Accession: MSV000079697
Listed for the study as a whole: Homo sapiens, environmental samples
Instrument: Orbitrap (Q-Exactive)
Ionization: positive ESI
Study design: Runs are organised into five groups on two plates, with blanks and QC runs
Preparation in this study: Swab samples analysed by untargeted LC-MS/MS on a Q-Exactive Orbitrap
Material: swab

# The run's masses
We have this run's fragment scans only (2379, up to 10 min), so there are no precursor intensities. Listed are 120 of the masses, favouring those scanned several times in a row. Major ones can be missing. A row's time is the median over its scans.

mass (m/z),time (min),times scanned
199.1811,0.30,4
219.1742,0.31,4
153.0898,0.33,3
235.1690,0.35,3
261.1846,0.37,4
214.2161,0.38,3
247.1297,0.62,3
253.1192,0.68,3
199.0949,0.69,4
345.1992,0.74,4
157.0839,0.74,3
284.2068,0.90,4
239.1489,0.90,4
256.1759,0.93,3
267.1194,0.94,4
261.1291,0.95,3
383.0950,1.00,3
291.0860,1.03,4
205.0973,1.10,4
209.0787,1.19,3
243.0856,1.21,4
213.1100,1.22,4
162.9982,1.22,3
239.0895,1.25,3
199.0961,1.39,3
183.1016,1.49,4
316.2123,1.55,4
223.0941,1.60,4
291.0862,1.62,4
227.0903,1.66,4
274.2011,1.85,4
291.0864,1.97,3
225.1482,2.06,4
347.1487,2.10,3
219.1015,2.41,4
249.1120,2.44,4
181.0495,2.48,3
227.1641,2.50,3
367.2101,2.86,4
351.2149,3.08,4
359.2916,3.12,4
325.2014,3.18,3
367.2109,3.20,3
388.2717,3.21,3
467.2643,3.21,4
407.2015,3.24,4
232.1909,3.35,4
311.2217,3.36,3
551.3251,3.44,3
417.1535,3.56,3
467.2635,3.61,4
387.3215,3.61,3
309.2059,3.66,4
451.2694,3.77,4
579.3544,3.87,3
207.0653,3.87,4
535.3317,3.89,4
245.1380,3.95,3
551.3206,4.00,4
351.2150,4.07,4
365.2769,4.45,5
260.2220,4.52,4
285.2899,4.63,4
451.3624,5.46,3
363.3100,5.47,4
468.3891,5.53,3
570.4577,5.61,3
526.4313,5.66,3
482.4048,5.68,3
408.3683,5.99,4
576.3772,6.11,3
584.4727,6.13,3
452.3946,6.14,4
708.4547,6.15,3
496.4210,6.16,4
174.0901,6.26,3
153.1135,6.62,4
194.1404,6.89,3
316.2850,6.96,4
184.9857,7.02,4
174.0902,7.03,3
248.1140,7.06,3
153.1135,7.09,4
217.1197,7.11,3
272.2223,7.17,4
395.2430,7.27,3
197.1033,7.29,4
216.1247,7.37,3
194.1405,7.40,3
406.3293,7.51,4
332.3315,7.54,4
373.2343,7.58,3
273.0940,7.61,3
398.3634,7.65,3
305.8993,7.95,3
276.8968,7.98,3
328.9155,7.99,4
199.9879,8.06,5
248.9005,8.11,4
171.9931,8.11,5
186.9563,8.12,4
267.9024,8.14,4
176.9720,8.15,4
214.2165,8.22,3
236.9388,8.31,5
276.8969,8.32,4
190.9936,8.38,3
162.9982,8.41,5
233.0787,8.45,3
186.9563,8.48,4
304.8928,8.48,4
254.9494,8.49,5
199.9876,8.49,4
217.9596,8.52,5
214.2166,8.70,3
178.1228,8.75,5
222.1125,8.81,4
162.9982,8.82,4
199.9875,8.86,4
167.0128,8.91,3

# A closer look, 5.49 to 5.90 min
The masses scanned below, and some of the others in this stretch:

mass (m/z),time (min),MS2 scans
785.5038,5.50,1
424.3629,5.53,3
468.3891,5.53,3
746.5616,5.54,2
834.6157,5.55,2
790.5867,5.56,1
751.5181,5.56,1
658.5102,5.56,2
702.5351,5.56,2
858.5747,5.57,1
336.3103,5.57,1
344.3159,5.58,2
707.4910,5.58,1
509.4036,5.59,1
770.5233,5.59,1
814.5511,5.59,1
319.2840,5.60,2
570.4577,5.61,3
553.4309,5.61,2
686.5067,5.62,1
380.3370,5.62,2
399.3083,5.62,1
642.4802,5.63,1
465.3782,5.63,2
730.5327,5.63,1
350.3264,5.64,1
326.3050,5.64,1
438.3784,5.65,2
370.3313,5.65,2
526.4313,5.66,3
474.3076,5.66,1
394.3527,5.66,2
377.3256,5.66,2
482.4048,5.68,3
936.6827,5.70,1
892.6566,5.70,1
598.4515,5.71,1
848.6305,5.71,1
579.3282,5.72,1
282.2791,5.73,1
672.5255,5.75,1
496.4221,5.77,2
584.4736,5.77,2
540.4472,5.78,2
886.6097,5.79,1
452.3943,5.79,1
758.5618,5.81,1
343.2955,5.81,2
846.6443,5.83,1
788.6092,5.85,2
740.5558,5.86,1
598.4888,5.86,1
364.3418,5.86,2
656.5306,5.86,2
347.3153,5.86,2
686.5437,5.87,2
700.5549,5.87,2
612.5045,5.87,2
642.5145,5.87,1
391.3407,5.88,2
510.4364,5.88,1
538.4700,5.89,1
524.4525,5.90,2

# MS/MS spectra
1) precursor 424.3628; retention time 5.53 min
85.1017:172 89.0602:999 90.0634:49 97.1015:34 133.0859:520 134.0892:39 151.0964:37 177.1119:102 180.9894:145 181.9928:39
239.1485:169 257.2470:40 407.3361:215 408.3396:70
Likely Laureth-5, CCCCCCCCCCCCOCCOCCOCCOCCOCCO or a close isomer (C22H46O6, [M+NH4]+). Likely class: Organooxygen compounds.
Peak assignments:
85.1017: C6H13+
239.1485: C10H23O6+
407.3361: C22H47O6+ (NH3 lost)

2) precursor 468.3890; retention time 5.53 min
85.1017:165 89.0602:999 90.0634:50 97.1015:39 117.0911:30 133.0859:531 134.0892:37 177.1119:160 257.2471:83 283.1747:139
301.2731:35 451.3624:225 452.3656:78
Ion C24H54NO7+, likely [M+NH4]+ of C24H50O7; structure open. Likely class: Organooxygen compounds.
Chance of each structure for C24H50O7 [M+NH4]+:
0.38 Hexaethylene glycol monododecyl ether, CCCCCCCCCCCCOCCOCCOCCOCCOCCOCCO
0.05 CCCCCCCCCCC(C)OCCOCCOCCOCCOCCOCCO (in silico)
0.57 none of these
Peak assignments:
85.1017: C6H13+
257.2471: C16H33O2+
283.1747: C12H27O7+
451.3624: C24H51O7+ (NH3 lost)

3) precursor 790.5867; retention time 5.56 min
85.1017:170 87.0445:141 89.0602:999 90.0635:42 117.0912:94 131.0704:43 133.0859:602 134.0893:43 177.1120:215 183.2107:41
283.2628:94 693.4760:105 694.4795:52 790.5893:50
Ion C39H84NO14+, likely [M+NH4]+ of C39H80O14; structure open.
Chance of each structure for C39H80O14 [M+NH4]+:
0.45 CCCCCCCCCCCCCOCCOCCOCCOCCOCCOCCOCCOCCOCCOCCOCCOCCOCCO
0.05 CC(C)CCCCCCCCCCOCCOCCOCCOCCOCCOCCOCCOCCOCCOCCOCCOCCOCCO
0.50 none of these
Peak assignments:
85.1017: C6H13+
87.0445: C4H7O2+
89.0602: C4H9O2+
117.0912: C6H13O2+
131.0704: C6H11O3+
133.0859: C6H13O3+
177.1120: C8H17O4+
183.2107: C13H27+
283.2628: C18H35O2+
790.5893: C39H84NO14+ (precursor)

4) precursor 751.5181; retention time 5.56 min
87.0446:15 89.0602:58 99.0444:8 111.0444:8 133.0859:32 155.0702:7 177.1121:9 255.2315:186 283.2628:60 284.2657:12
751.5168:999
Ion C37H76NaO13+, likely [M+Na]+ of C37H76O13; structure open. This ion alone may not settle the call.
Peak assignments:
87.0446: C4H7O2+
89.0602: C4H9O2+
99.0444: C5H7O2+
111.0444: C6H7O2+
133.0859: C6H13O3+
177.1121: C8H17O4+
255.2315: C16H31O2+
283.2628: C18H35O2+
751.5168: C37H76NaO13+ (precursor)

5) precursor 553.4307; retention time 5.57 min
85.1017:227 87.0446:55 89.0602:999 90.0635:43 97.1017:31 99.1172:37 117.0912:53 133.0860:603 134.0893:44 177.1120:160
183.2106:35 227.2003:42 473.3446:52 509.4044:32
Ion C29H61O9+, likely [M+H]+ of C29H60O9; structure open. Likely class: Organooxygen compounds.
Chance of each structure for C29H60O9 [M+H]+:
0.28 CCCCCCCCCCCCCOCCOCCOCCOCCOCCOCCOCCOCCO
0.72 none of these
Peak assignments:
85.1017: C6H13+
87.0446: C4H7O2+
89.0602: C4H9O2+
117.0912: C6H13O2+
133.0860: C6H13O3+
177.1120: C8H17O4+
227.2003: C14H27O2+

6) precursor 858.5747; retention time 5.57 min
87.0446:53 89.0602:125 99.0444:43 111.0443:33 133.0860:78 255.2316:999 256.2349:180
Best ion formula, uncertain: C40H85NNaO16+. This ion alone may not settle the call.
Peak assignments:
87.0446: C4H7O2+
89.0602: C4H9O2+
99.0444: C5H7O2+
133.0860: C6H13O3+
255.2316: C16H31O2+

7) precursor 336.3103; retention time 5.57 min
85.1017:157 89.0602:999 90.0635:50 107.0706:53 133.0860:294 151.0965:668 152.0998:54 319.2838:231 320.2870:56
Likely Triethylene Glycol Monododecyl Ether, CCCCCCCCCCCCOCCOCCOCCO or a close isomer (C18H38O4, [M+NH4]+). Likely class: Organooxygen compounds.
Peak assignments:
85.1017: C6H13+
107.0706: C4H11O3+
151.0965: C6H15O4+
319.2838: C18H39O4+ (NH3 lost)

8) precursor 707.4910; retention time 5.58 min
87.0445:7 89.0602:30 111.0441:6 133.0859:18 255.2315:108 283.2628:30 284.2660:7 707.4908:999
Ion C35H72NaO12+, likely [M+Na]+ of C35H72O12; structure open. Likely class: Organooxygen compounds. This ion alone may not settle the call.
Peak assignments:
87.0445: C4H7O2+
89.0602: C4H9O2+
111.0441: C6H7O2+
133.0859: C6H13O3+
255.2315: C16H31O2+
283.2628: C18H35O2+
707.4908: C35H72NaO12+ (precursor)

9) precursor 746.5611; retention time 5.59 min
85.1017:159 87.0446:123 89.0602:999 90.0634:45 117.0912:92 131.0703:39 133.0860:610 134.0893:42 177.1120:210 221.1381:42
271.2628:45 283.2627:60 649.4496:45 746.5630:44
Elutes with scan 4, and together they fit one molecule, C37H76O13, as [M+Na]+ there and [M+NH4]+ here. Tentatively CCCCCCCCCCCCCOCCOCCOCCOCCOCCOCCOCCOCCOCCOCCOCCOCCO or a related isomer (C37H76O13, [M+NH4]+).
Chance of each structure for C37H76O13 [M+NH4]+:
0.37 CCCCCCCCCCCCCOCCOCCOCCOCCOCCOCCOCCOCCOCCOCCOCCOCCO
0.04 CC(C)CCCCCCCCCCOCCOCCOCCOCCOCCOCCOCCOCCOCCOCCOCCOCCO
0.59 none of these
Peak assignments:
85.1017: C6H13+
87.0446: C4H7O2+
89.0602: C4H9O2+
117.0912: C6H13O2+
133.0860: C6H13O3+
177.1120: C8H17O4+
221.1381: C10H21O5+
271.2628: C17H35O2+
283.2627: C18H35O2+
746.5630: C37H80NO13+ (precursor)

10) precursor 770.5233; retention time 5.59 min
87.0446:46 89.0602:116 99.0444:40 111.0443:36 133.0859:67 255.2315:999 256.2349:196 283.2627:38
Ion formula C36H77NNaO14+; adduct and structure open. This ion alone may not settle the call.
Peak assignments:
87.0446: C4H7O2+
89.0602: C4H9O2+
99.0444: C5H7O2+
133.0859: C6H13O3+
255.2315: C16H31O2+

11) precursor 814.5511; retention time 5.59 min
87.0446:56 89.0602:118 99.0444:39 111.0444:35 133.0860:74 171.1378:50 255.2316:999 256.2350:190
Best ion formula, uncertain: C38H81NNaO15+. This ion alone may not settle the call.
Peak assignments:
87.0446: C4H7O2+
89.0602: C4H9O2+
133.0860: C6H13O3+
171.1378: C10H19O2+
255.2316: C16H31O2+

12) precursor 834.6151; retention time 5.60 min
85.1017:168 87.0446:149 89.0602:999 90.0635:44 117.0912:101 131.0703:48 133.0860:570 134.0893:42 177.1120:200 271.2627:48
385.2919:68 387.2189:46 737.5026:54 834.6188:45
Tentatively CCCCCCCCCCCCCOCCOCCOCCOCCOCCOCCOCCOCCOCCOCCOCCOCCOCCOCCO or a related isomer (C41H84O15, [M+NH4]+). Likely class: Organooxygen compounds.
Chance of each structure for C41H84O15 [M+NH4]+:
0.37 CCCCCCCCCCCCCOCCOCCOCCOCCOCCOCCOCCOCCOCCOCCOCCOCCOCCOCCO
0.05 CC(C)CCCCCCCCCCOCCOCCOCCOCCOCCOCCOCCOCCOCCOCCOCCOCCOCCOCCO
0.58 none of these
Peak assignments:
85.1017: C6H13+
87.0446: C4H7O2+
89.0602: C4H9O2+
117.0912: C6H13O2+
131.0703: C6H11O3+
133.0860: C6H13O3+
177.1120: C8H17O4+
271.2627: C17H35O2+
834.6188: C41H88NO15+ (precursor)

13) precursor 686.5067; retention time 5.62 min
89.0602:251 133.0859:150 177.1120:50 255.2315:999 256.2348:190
Tentatively CCCCCCCCCCCCCC(=O)OCCOCCOCCOCCOCCOCCOCCOCCOCCOCCO or a related isomer (C34H68O12, [M+NH4]+). Likely class: Fatty Acyls.
Peak assignments:
89.0602: C4H9O2+
133.0859: C6H13O3+
177.1120: C8H17O4+
255.2315: C16H31O2+

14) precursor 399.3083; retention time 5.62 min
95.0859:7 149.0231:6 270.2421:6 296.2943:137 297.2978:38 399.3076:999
Best ion formula, uncertain: C21H44NaO5+. This scan alone may not settle the call.

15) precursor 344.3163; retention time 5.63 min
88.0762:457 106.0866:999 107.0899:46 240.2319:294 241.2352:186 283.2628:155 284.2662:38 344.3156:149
Likely N,N-bis(2-hydroxyethyl)hexadecanamide, CCCCCCCCCCCCCCCC(=O)N(CCO)CCO or a close isomer (C20H41NO3, [M+H]+). Likely class: Fatty Acyls.
Peak assignments:
88.0762: C4H10NO+
106.0866: C4H12NO2+
240.2319: C15H30NO+
283.2628: C18H35O2+ (C2H7NO lost)
344.3156: C20H42NO3+ (precursor)

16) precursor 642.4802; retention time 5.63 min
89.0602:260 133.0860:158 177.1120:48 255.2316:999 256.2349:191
Tentatively CCCCCCCCCCCCCC(=O)OCCOCCOCCOCCOCCOCCOCCOCCOCCO or a related isomer (C32H64O11, [M+NH4]+). Likely class: Fatty Acyls.
Peak assignments:
89.0602: C4H9O2+
133.0860: C6H13O3+
177.1120: C8H17O4+
255.2316: C16H31O2+

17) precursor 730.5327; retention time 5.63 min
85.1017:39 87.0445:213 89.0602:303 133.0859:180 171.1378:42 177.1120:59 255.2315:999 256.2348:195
Likely CCCCCCCCCCCCCC(=O)OCCOCCOCCOCCOCCOCCOCCOCCOCCOCCOCCO or a close isomer (C36H72O13, [M+NH4]+). Likely class: Fatty Acyls.
Peak assignments:
87.0445: C4H7O2+
89.0602: C4H9O2+
133.0859: C6H13O3+
171.1378: C10H19O2+
177.1120: C8H17O4+
255.2315: C16H31O2+

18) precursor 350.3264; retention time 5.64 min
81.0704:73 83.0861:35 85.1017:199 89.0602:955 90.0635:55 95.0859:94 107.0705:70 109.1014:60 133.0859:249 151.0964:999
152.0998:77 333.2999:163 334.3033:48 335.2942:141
Tentatively 2-[2-(2-tridecoxyethoxy)ethoxy]ethanol, CCCCCCCCCCCCCOCCOCCOCCO or a related isomer (C19H40O4, [M+NH4]+). Likely class: Organooxygen compounds.
Peak assignments:
81.0704: C6H9+
85.1017: C6H13+
95.0859: C7H11+
107.0705: C4H11O3+
109.1014: C8H13+
151.0964: C6H15O4+
333.2999: C19H41O4+ (NH3 lost)

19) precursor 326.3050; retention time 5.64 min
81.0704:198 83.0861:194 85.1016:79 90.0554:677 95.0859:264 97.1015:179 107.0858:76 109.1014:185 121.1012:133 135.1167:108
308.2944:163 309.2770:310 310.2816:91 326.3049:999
Tentatively the lipid NAE 18:1 (C20H39NO2, [M+H]+).
Peak assignments:
81.0704: C6H9+
83.0861: C6H11+
85.1016: C6H13+
90.0554: C3H8NO2+
95.0859: C7H11+
97.1015: C7H13+
107.0858: C8H11+
109.1014: C8H13+
121.1012: C9H13+
135.1167: C10H15+
308.2944: C20H38NO+ (H2O lost)
326.3049: C20H40NO2+ (precursor)

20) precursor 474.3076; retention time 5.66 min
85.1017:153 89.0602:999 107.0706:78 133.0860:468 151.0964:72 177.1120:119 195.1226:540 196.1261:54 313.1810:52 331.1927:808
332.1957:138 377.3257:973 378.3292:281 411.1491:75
Tentatively CCCCCCCCCCCCCOCCOCCOCCOCCOS(=O)(=O)O or a related isomer (C21H44O8S, [M+NH4]+). Likely class: Organic sulfuric acids and derivatives.
Peak assignments:
85.1017: C6H13+
89.0602: C4H9O2+
107.0706: C4H11O3+
133.0860: C6H13O3+
151.0964: C6H15O4+
177.1120: C8H17O4+
195.1226: C8H19O5+
377.3257: C21H45O5+ (H3NO3S lost)

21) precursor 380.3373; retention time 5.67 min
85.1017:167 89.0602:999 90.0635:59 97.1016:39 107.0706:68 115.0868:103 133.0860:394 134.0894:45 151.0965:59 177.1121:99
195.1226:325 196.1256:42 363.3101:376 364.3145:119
Likely 3,6,9,12-Tetraoxatetracosan-1-ol, CCCCCCCCCCCCOCCOCCOCCOCCO or a close isomer (C20H42O5, [M+NH4]+). Likely class: Organooxygen compounds.
Peak assignments:
85.1017: C6H13+
107.0706: C4H11O3+
151.0965: C6H15O4+
195.1226: C8H19O5+
363.3101: C20H43O5+ (NH3 lost)

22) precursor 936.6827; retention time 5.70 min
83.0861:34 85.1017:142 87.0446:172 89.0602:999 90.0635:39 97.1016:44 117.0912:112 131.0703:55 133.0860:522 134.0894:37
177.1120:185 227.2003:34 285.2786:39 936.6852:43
Tentatively CCCCCCCCCCCCCCOCCOCCOCCOCCOCCOCCOCCOCCOCCOCCOCCOCCOCCOCCOCCOCCO or a related isomer (C46H94O17, [M+NH4]+). Likely class: Organooxygen compounds.
Chance of each structure for C46H94O17 [M+NH4]+:
0.41 CCCCCCCCCCCCCCOCCOCCOCCOCCOCCOCCOCCOCCOCCOCCOCCOCCOCCOCCOCCOCCO
0.59 none of these
Peak assignments:
85.1017: C6H13+
87.0446: C4H7O2+
89.0602: C4H9O2+
97.1016: C7H13+
117.0912: C6H13O2+
131.0703: C6H11O3+
133.0860: C6H13O3+
177.1120: C8H17O4+
936.6852: C46H98NO17+ (precursor)

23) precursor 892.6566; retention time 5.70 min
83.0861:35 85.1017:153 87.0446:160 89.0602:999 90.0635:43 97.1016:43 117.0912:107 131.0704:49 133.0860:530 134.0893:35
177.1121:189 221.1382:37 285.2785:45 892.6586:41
Tentatively CCCCCCCCCCCCCCOCCOCCOCCOCCOCCOCCOCCOCCOCCOCCOCCOCCOCCOCCOCCO or a related isomer (C44H90O16, [M+NH4]+).
Chance of each structure for C44H90O16 [M+NH4]+:
0.33 CCCCCCCCCCCCCCOCCOCCOCCOCCOCCOCCOCCOCCOCCOCCOCCOCCOCCOCCOCCO
0.67 none of these
Peak assignments:
85.1017: C6H13+
87.0446: C4H7O2+
89.0602: C4H9O2+
97.1016: C7H13+
117.0912: C6H13O2+
131.0704: C6H11O3+
133.0860: C6H13O3+
177.1121: C8H17O4+
285.2785: C18H37O2+
892.6586: C44H94NO16+ (precursor)

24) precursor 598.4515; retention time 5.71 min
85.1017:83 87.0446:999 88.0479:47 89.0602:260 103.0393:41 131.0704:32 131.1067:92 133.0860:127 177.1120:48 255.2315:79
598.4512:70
Tentatively CCCCCCCCCCCCOCCOCCOCCOCCOCCOCCOCCOCCOC(C)=O or a related isomer (C30H60O10, [M+NH4]+). Likely class: Carboxylic acids and derivatives.
Peak assignments:
85.1017: C6H13+
87.0446: C4H7O2+
89.0602: C4H9O2+
103.0393: C4H7O3+
131.1067: C7H15O2+
133.0860: C6H13O3+
177.1120: C8H17O4+
255.2315: C16H31O2+
598.4512: C30H64NO10+ (precursor)

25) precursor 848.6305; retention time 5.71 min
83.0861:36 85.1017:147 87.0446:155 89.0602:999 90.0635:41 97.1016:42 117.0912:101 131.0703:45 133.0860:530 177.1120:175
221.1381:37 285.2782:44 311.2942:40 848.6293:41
Ion C42H90NO15+, likely [M+NH4]+ of C42H86O15; structure open. Likely class: Organooxygen compounds.
Chance of each structure for C42H86O15 [M+NH4]+:
0.47 CCCCCCCCCCCCCCOCCOCCOCCOCCOCCOCCOCCOCCOCCOCCOCCOCCOCCOCCO
0.53 none of these
Peak assignments:
85.1017: C6H13+
87.0446: C4H7O2+
89.0602: C4H9O2+
97.1016: C7H13+
117.0912: C6H13O2+
131.0703: C6H11O3+
133.0860: C6H13O3+
177.1120: C8H17O4+
285.2782: C18H37O2+
311.2942: C20H39O2+
848.6293: C42H90NO15+ (precursor)

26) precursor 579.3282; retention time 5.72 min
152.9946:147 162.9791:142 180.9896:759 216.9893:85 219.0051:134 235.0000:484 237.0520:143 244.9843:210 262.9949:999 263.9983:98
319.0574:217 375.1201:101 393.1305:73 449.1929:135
Best ion formula, uncertain: C28H52O10P+.
Peak assignments:
152.9946: C3H6O5P+
162.9791: C4H4O5P+
180.9896: C4H6O6P+
216.9893: C7H6O6P+
219.0051: C7H8O6P+
235.0000: C7H8O7P+
237.0520: C8H14O6P+
244.9843: C8H6O7P+
262.9949: C8H8O8P+
393.1305: C16H26O9P+
449.1929: C20H34O9P+

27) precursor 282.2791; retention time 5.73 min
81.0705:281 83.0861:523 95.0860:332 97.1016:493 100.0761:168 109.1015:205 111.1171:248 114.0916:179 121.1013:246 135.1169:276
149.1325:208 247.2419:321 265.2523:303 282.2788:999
Tentatively the lipid FA 18:1 amide (C18H35NO, [M+H]+).
Peak assignments:
81.0705: C6H9+
83.0861: C6H11+
95.0860: C7H11+
97.1016: C7H13+
100.0761: C5H10NO+
109.1015: C8H13+
111.1171: C8H15+
114.0916: C6H12NO+
121.1013: C9H13+
135.1169: C10H15+
149.1325: C11H17+
247.2419: C18H31+ (H2O + NH3 lost)
265.2523: C18H33O+ (NH3 lost)
282.2788: C18H36NO+ (precursor)

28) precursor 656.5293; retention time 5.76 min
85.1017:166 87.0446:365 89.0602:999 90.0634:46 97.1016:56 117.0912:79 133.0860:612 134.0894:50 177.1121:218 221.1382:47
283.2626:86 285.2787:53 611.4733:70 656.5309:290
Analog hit: Polidocanol | CCCCCCCCCCCCOCCOCCOCCOCCOCCOCCOCCOCCOCCO | [M+NH4]+ | delta +56.0626 | +C4H8. Likely C34H70O10, observed as [M+NH4]+. Treat the relationship as a lead only.
Peak assignments:
85.1017: C6H13+
87.0446: C4H7O2+
97.1016: C7H13+
117.0912: C6H13O2+
656.5309: C34H74NO10+ (precursor)

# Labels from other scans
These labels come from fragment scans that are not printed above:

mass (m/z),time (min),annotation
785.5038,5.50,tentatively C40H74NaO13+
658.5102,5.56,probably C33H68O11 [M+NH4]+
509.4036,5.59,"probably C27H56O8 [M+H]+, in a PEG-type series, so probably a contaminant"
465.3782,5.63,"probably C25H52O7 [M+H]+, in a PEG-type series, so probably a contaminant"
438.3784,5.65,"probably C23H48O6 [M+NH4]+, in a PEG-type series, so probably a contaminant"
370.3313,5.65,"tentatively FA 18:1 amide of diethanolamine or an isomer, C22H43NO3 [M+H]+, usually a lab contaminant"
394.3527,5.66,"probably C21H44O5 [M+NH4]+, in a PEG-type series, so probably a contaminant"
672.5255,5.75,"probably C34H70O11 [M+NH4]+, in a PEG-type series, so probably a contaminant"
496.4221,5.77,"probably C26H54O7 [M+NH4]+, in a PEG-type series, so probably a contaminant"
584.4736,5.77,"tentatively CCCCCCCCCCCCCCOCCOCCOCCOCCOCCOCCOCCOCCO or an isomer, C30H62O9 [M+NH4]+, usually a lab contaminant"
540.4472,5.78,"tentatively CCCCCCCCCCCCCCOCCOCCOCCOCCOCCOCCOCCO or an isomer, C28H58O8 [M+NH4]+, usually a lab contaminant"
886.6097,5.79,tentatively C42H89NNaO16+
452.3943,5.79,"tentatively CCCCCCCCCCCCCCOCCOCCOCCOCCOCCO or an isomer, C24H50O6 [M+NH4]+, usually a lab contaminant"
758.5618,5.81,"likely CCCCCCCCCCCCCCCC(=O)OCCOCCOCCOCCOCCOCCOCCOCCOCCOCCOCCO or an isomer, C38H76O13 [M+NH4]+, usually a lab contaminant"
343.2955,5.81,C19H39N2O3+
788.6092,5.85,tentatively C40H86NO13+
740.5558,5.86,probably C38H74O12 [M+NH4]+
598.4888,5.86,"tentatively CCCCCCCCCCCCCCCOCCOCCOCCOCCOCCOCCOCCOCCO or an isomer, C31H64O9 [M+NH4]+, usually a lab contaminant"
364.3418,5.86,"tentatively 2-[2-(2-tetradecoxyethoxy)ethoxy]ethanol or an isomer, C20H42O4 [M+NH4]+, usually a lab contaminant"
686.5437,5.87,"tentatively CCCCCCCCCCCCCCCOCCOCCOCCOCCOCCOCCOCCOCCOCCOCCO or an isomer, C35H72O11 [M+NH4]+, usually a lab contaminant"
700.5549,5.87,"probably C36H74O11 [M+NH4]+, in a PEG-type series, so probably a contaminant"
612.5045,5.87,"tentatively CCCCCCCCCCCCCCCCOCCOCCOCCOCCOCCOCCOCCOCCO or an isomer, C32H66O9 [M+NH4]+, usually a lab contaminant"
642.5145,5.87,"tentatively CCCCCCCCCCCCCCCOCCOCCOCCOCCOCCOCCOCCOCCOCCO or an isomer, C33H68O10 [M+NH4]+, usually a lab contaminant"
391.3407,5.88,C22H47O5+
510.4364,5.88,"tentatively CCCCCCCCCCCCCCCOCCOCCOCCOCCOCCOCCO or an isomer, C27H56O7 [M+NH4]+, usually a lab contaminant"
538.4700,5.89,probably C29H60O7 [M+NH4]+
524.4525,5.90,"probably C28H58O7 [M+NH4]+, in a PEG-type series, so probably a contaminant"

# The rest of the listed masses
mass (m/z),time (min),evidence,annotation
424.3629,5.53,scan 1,"likely Laureth-5 or an isomer, C22H46O6 [M+NH4]+, usually a lab contaminant"
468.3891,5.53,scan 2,"probably C24H50O7 [M+NH4]+, in a PEG-type series, so probably a contaminant"
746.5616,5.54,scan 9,"tentatively CCCCCCCCCCCCCOCCOCCOCCOCCOCCOCCOCCOCCOCCOCCOCCOCCO or an isomer, C37H76O13 [M+NH4]+, usually a lab contaminant"
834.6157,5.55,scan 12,"tentatively CCCCCCCCCCCCCOCCOCCOCCOCCOCCOCCOCCOCCOCCOCCOCCOCCOCCOCCO or an isomer, C41H84O15 [M+NH4]+, usually a lab contaminant"
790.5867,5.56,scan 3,probably C39H80O14 [M+NH4]+
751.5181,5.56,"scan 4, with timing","probably [M+Na]+ of the molecule that gives 746.5616 (C37H76O13), usually a lab contaminant"
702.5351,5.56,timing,probably [M+NH4]+ of the molecule that gives 707.4910 (C35H72O12)
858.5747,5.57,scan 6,tentatively C40H85NNaO16+
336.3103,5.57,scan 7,"likely Triethylene Glycol Monododecyl Ether or an isomer, C18H38O4 [M+NH4]+, usually a lab contaminant"
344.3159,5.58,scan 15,"likely N,N-bis(2-hydroxyethyl)hexadecanamide or an isomer, C20H41NO3 [M+H]+, usually a lab contaminant"
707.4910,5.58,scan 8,probably C35H72O12 [M+Na]+
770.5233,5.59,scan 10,probably C36H77NNaO14+
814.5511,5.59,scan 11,tentatively C38H81NNaO15+
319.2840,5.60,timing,"probably [M+H]+ of the molecule that gives 336.3103 (likely Triethylene Glycol Monododecyl Ether or an isomer), usually a lab contaminant"
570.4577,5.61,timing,"probably [M+NH4]+ of the molecule that gives 553.4309 (C29H60O9), in a PEG-type series, so probably a contaminant"
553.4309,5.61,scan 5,"probably C29H60O9 [M+H]+, in a PEG-type series, so probably a contaminant"
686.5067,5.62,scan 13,"tentatively CCCCCCCCCCCCCC(=O)OCCOCCOCCOCCOCCOCCOCCOCCOCCOCCO or an isomer, C34H68O12 [M+NH4]+, usually a lab contaminant"
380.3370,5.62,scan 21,"likely 3,6,9,12-Tetraoxatetracosan-1-ol or an isomer, C20H42O5 [M+NH4]+, usually a lab contaminant"
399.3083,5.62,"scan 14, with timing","probably [M+Na]+ of the molecule that gives 394.3527 (C21H44O5), in a PEG-type series, so probably a contaminant"
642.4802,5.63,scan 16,"tentatively CCCCCCCCCCCCCC(=O)OCCOCCOCCOCCOCCOCCOCCOCCOCCO or an isomer, C32H64O11 [M+NH4]+, usually a lab contaminant"
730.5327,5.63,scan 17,"likely CCCCCCCCCCCCCC(=O)OCCOCCOCCOCCOCCOCCOCCOCCOCCOCCOCCO or an isomer, C36H72O13 [M+NH4]+, usually a lab contaminant"
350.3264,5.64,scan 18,"tentatively 2-[2-(2-tridecoxyethoxy)ethoxy]ethanol or an isomer, C19H40O4 [M+NH4]+, usually a lab contaminant"
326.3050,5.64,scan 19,"tentatively NAE 18:1, C20H39NO2 [M+H]+"
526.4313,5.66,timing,"probably [M+NH4]+ of the molecule that gives 509.4036 (C27H56O8), in a PEG-type series, so probably a contaminant"
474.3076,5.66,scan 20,"tentatively CCCCCCCCCCCCCOCCOCCOCCOCCOS(=O)(=O)O or an isomer, C21H44O8S [M+NH4]+, usually a lab contaminant"
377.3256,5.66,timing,"probably [M+H]+ of the molecule that gives 394.3527 (C21H44O5), in a PEG-type series, so probably a contaminant"
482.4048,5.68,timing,"probably [M+NH4]+ of the molecule that gives 465.3782 (C25H52O7), in a PEG-type series, so probably a contaminant"
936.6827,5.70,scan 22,"tentatively CCCCCCCCCCCCCCOCCOCCOCCOCCOCCOCCOCCOCCOCCOCCOCCOCCOCCOCCOCCOCCO or an isomer, C46H94O17 [M+NH4]+, usually a lab contaminant"
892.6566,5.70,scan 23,"tentatively CCCCCCCCCCCCCCOCCOCCOCCOCCOCCOCCOCCOCCOCCOCCOCCOCCOCCOCCOCCO or an isomer, C44H90O16 [M+NH4]+, usually a lab contaminant"
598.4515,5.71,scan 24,"tentatively CCCCCCCCCCCCOCCOCCOCCOCCOCCOCCOCCOCCOC(C)=O or an isomer, C30H60O10 [M+NH4]+, usually a lab contaminant"
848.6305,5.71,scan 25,"probably C42H86O15 [M+NH4]+, in a PEG-type series, so probably a contaminant"
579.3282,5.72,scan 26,tentatively C28H52O10P+
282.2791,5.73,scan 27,"tentatively FA 18:1 amide, C18H35NO [M+H]+, usually a lab contaminant"
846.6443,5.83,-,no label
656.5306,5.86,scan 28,"probably C34H70O10 [M+NH4]+, in a PEG-type series, so probably a contaminant"
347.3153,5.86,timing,"probably [M+H]+ of the molecule that gives 364.3418 (tentatively 2-[2-(2-tetradecoxyethoxy)ethoxy]ethanol or an isomer), usually a lab contaminant"

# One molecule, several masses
- At 5.54 min, 2 masses probably come from one molecule, tentatively CCCCCCCCCCCCCOCCOCCOCCOCCOCCOCCOCCOCCOCCOCCOCCOCCO or an isomer (C37H76O13), usually a lab contaminant: 746.5616 [M+NH4]+ and 751.5181 [M+Na]+.
- At 5.57 min, 2 masses probably come from one molecule, likely Triethylene Glycol Monododecyl Ether or an isomer (C18H38O4), usually a lab contaminant: 336.3103 [M+NH4]+ and 319.2840 [M+H]+.
- At 5.58 min, 2 masses probably come from one molecule, C35H72O12: 707.4910 [M+Na]+ and 702.5351 [M+NH4]+.
- At 5.59 min, 2 masses probably come from one molecule, C27H56O8, in a PEG-type series, so probably a contaminant: 509.4036 [M+H]+ and 526.4313 [M+NH4]+.
- At 5.61 min, 2 masses probably come from one molecule, C29H60O9, in a PEG-type series, so probably a contaminant: 553.4309 [M+H]+ and 570.4577 [M+NH4]+.
- At 5.63 min, 2 masses probably come from one molecule, C25H52O7, in a PEG-type series, so probably a contaminant: 465.3782 [M+H]+ and 482.4048 [M+NH4]+.
- At 5.66 min, 3 masses probably come from one molecule, C21H44O5, in a PEG-type series, so probably a contaminant: 394.3527 [M+NH4]+, 377.3256 [M+H]+ and 399.3083 [M+Na]+.
- At 5.86 min, 2 masses probably come from one molecule, tentatively 2-[2-(2-tetradecoxyethoxy)ethoxy]ethanol or an isomer (C20H42O4), usually a lab contaminant: 364.3418 [M+NH4]+ and 347.3153 [M+H]+.